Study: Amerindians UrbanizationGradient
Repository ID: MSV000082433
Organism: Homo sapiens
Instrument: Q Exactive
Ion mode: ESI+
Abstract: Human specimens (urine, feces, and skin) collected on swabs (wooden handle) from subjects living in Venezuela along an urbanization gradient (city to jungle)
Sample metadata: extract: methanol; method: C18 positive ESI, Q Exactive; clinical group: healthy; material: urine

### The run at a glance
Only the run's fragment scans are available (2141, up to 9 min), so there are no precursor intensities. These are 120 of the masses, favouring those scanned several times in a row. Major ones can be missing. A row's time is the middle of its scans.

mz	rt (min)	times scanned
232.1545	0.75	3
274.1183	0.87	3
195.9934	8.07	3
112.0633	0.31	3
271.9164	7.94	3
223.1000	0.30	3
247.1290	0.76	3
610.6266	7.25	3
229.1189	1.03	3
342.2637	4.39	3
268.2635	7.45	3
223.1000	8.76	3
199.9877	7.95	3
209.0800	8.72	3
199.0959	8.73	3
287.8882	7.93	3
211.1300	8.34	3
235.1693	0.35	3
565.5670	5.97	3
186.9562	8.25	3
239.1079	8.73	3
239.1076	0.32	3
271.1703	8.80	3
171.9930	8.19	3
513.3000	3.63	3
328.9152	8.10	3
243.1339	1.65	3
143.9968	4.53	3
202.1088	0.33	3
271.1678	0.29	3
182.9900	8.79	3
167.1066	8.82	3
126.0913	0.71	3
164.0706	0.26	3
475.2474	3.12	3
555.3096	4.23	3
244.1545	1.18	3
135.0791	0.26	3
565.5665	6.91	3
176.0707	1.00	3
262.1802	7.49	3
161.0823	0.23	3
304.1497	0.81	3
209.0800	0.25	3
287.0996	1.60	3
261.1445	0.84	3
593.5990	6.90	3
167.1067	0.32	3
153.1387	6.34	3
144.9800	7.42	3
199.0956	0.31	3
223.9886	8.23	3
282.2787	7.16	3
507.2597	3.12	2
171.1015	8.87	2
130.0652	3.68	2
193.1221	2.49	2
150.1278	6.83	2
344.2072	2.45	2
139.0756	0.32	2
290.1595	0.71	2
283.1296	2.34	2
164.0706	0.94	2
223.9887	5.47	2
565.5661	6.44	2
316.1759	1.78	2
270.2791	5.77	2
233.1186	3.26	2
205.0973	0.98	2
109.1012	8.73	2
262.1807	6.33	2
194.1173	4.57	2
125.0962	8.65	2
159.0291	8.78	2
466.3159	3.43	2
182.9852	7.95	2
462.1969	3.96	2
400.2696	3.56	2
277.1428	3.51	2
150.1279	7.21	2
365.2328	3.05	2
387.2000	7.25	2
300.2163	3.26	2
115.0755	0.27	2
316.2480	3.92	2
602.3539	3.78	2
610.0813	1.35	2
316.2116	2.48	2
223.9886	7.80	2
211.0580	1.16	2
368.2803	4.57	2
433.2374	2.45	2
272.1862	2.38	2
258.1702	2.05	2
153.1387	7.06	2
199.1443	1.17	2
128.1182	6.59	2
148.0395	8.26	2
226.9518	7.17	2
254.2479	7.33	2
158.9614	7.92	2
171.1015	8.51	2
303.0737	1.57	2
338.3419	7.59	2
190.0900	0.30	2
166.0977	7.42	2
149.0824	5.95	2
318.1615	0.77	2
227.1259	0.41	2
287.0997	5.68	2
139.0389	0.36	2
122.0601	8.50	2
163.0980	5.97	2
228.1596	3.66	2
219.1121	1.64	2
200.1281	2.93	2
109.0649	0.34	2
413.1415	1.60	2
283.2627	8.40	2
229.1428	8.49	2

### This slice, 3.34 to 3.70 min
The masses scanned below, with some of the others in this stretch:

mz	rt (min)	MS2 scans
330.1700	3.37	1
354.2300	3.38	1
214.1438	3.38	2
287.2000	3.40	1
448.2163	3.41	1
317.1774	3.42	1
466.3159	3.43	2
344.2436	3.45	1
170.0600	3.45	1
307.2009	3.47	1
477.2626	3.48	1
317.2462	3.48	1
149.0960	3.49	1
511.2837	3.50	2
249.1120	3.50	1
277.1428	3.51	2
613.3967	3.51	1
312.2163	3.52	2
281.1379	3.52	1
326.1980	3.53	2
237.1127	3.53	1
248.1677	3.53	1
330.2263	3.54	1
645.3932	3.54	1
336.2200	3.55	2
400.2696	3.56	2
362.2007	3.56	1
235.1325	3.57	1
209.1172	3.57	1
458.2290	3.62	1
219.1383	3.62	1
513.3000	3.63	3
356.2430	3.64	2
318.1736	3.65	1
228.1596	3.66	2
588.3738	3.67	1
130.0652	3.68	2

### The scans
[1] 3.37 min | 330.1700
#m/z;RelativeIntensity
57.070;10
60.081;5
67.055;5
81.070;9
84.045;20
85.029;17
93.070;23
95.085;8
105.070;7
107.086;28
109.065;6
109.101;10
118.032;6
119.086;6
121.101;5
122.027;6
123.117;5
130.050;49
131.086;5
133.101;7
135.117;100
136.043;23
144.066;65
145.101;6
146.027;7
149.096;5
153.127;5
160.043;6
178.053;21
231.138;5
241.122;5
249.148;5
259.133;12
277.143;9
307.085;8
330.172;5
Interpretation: By mass alone: 144.066 C6H10NO3+, 135.117 C10H15+, 130.050 C5H8NO3+, 107.086 C8H11+, 93.070 C7H9+. Ranked ion formulas (unconfirmed): C19H24NO4+ 0.74. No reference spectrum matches.

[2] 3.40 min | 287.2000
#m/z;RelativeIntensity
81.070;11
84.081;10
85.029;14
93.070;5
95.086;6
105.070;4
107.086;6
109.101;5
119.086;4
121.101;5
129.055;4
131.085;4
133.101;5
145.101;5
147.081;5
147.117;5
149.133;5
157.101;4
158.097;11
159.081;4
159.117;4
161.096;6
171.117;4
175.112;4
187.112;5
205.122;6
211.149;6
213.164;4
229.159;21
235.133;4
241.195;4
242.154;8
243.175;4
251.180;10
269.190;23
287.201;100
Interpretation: Precursor loses H2O to 269.190, 2 H2O to 251.180, CH2O2 to 241.195. By mass alone: 107.086 C8H11+, 95.086 C7H11+, 85.029 C4H5O2+, 84.081 C5H10N+, 81.070 C6H9+. Formula: undetermined. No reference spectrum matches.

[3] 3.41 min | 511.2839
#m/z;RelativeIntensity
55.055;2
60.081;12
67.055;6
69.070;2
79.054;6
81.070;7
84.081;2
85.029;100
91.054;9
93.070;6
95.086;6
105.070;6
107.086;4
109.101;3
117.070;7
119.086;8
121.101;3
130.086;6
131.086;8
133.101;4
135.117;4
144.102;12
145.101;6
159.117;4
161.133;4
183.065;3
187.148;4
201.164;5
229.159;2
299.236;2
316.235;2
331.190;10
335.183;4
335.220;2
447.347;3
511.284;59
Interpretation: By mass alone: 131.086 C10H11+, 119.086 C9H11+, 91.054 C7H7+, 85.029 C4H5O2+, 60.081 C3H10N+. Ranked ion formulas (unconfirmed): C26H43N2O6S+ 0.37. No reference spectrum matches.

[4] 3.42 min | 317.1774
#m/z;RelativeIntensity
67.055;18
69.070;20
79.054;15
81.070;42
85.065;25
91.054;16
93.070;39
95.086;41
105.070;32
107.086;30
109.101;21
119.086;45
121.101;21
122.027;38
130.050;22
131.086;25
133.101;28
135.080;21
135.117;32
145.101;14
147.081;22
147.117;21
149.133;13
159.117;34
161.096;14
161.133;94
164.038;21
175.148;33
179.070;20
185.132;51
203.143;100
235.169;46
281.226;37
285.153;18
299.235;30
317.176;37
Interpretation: By mass alone: 161.133 C12H17+, 119.086 C9H11+, 95.086 C7H11+, 93.070 C7H9+, 81.070 C6H9+. Formula: undetermined. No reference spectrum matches.

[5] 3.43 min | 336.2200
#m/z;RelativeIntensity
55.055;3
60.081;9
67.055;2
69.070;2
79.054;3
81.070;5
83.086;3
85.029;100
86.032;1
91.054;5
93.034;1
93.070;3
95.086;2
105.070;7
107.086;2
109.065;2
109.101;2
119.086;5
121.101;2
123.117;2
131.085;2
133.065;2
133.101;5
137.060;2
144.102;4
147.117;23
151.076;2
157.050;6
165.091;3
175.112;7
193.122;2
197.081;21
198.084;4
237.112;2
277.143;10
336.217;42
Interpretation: Ranked ion formulas (unconfirmed): C16H34NO4S+ 0.52. If right, neutral C16H33NO4S, [M+H]+. Under C16H34NO4S+: fragment formulas: 175.112 C12H15O+, 157.050 C7H9O4+, 147.117 C11H15+, 105.070 C8H9+, 85.029 C4H5O2+, 60.081 C3H10N+. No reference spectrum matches.

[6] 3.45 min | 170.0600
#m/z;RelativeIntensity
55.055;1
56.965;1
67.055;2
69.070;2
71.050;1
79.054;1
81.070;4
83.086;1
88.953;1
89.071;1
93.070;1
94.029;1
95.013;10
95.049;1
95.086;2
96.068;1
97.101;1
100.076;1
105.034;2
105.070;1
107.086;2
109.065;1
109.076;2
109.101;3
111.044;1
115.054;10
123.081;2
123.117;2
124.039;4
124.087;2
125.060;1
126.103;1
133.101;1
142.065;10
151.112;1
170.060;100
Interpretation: Precursor loses CO to 142.065. Ion formula C11H8NO+; adduct and structure open. A better scan would help confirm this.

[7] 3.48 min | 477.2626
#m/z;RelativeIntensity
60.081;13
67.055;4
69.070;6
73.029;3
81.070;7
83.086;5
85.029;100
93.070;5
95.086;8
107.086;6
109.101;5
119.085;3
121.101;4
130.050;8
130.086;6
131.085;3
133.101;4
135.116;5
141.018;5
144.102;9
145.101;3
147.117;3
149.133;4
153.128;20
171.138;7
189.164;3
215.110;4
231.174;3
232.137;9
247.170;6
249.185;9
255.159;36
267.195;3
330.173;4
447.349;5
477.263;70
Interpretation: Assigned product ions: 255.159 C14H23O4+, 85.029 C4H5O2+. Likely formula C22H40N2O7S ([M+H]+, ion C22H41N2O7S+). (p = 0.83).
Structure candidates for C22H40N2O7S [M+H]+, most likely first:
- CCCCCCCC(CC(=O)OC(CC(=O)[O-])C[N+](C)(C)C)SCC(NC(C)=O)C(=O)O (in silico) (13%)
- none of these (87%)

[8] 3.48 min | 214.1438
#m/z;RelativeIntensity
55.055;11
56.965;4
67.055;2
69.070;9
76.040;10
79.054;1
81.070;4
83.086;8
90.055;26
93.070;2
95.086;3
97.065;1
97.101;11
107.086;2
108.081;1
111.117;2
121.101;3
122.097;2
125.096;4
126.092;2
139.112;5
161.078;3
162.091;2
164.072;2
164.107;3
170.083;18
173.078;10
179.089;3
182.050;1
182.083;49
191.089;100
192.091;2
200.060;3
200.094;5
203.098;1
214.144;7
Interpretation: Fragments: 97.101 C7H13+, 90.055 C3H8NO2+, 76.040 C2H6NO2+, 55.055 C4H7+. Likely formula C11H19NO3 ([M+H]+, ion C11H20NO3+). Much of the strong signal is not assigned to this ion.

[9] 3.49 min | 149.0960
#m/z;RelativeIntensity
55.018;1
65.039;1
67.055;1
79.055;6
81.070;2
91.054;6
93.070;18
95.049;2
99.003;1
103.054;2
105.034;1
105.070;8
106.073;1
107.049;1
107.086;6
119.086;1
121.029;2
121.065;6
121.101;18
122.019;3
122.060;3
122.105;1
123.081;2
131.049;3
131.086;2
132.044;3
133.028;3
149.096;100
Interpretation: Assigned product ions: 121.101 C9H13+, 105.070 C8H9+, 93.070 C7H9+, 79.055 C6H7+. Ion formula C10H13O+; adduct and structure open. (p = 1.00).
Structure candidates for C10H12O [M+H]+, most likely first:
- Mesitaldehyde, Cc1cc(C)c(C=O)c(C)c1 (10%)
- Cuminaldehyde, CC(C)c1ccc(C=O)cc1 (3%)
- 2,4,5-trimethylbenzaldehyde, Cc1cc(C)c(C=O)cc1C (3%)
- none of these (84%)

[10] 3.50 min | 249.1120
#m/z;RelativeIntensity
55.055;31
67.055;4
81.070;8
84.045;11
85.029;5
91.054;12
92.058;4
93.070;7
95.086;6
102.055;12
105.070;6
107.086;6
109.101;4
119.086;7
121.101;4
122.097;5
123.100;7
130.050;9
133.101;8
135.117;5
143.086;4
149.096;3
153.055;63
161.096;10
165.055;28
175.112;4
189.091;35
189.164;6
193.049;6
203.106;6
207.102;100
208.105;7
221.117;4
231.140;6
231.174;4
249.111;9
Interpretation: Ion formula C14H17O4+; adduct and structure open. (p = 0.99)

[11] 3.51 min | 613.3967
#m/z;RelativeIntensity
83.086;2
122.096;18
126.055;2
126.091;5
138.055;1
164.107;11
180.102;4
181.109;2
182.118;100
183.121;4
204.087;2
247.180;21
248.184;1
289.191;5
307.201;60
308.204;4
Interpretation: The ion at 307.201 would be the monomer if this is a proton-bound dimer. By mass alone: 122.096 C8H12N+. Ranked ion formulas (unconfirmed): C34H53N4O6+ 0.09. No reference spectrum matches.

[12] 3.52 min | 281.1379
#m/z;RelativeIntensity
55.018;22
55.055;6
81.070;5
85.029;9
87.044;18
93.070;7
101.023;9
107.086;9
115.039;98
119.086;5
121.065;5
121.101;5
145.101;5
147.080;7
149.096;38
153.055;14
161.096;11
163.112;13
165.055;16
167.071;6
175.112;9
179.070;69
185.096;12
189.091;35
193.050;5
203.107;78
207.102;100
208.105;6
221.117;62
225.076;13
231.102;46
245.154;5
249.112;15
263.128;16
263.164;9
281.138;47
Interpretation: Assigned ions: 207.102 C12H15O3+, 203.107 C13H15O2+, 115.039 C5H7O3+. Ion formula C15H21O5+; adduct and structure open. (p = 0.99)

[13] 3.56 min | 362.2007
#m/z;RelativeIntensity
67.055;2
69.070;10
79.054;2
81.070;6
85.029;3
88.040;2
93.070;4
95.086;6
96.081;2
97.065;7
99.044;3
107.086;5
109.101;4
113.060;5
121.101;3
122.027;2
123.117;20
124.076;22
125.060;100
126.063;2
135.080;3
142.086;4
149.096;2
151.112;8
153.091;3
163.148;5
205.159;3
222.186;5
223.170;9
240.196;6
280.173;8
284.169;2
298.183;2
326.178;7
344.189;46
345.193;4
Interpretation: Precursor loses H2O to 344.189. Assigned ions: 344.189 C17H30NO4S+, 125.060 C7H9O2+, 124.076 C7H10NO+, 123.117 C9H15+. Best ion formula, uncertain: C17H32NO5S+. (p = 0.50)

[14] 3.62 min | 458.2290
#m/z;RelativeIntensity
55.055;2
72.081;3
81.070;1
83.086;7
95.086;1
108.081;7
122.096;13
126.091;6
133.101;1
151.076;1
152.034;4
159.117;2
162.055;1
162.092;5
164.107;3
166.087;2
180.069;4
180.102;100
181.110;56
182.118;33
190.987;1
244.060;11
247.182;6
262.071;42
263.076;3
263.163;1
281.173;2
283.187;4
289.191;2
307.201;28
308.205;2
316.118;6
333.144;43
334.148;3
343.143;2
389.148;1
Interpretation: Ranked ion formulas (unconfirmed): C24H32N3O6+ 0.51. If right, neutral C24H31N3O6, [M+H]+. Under C24H32N3O6+: assigned ions: 333.144 C17H21N2O5+, 307.201 C17H27N2O3+, 262.071 C13H12NO5+, 182.118 C10H16NO2+, 180.102 C10H14NO2+, 122.096 C8H12N+. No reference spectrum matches.

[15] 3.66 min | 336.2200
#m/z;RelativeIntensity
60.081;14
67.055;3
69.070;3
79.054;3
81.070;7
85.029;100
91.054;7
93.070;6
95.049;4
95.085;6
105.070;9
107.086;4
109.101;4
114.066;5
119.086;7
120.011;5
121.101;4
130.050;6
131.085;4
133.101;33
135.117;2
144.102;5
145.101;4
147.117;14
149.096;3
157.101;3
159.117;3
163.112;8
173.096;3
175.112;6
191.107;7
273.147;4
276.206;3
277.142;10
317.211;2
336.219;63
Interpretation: Ranked ion formulas (unconfirmed): C16H34NO4S+ 0.89. If right, neutral C16H33NO4S, [M+H]+. Under C16H34NO4S+: peaks explained: 133.101 C10H13+, 85.029 C4H5O2+. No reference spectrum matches.

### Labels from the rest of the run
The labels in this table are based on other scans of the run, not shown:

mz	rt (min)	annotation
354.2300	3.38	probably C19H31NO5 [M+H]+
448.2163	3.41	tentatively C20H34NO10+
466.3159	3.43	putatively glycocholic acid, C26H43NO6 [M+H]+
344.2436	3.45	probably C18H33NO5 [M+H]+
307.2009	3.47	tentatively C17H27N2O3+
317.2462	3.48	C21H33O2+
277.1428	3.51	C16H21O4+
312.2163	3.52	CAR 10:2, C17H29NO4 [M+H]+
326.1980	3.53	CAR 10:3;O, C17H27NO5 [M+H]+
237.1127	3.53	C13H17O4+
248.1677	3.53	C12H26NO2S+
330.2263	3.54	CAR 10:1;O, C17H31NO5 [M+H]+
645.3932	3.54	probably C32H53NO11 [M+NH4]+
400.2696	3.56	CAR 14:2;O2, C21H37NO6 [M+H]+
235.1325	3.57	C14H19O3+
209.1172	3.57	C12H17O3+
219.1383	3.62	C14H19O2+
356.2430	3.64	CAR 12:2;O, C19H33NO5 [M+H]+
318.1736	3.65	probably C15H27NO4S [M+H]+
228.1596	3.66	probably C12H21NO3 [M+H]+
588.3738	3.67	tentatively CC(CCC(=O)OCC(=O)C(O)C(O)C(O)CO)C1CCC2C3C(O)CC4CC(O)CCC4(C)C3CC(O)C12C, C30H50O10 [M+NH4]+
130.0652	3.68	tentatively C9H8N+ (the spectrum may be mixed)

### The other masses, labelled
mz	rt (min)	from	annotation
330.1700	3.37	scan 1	unknown
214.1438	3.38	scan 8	probably C11H19NO3 [M+H]+ (the spectrum may be mixed)
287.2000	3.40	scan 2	unknown
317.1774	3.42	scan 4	unknown
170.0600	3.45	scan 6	probably C11H8NO+
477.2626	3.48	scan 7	probably C22H40N2O7S [M+H]+
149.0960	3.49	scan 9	C10H13O+
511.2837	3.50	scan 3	unknown
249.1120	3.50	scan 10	C14H17O4+
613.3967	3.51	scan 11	unknown
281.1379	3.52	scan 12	C15H21O5+
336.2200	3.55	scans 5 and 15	unknown
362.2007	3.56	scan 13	tentatively C17H32NO5S+
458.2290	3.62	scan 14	unknown
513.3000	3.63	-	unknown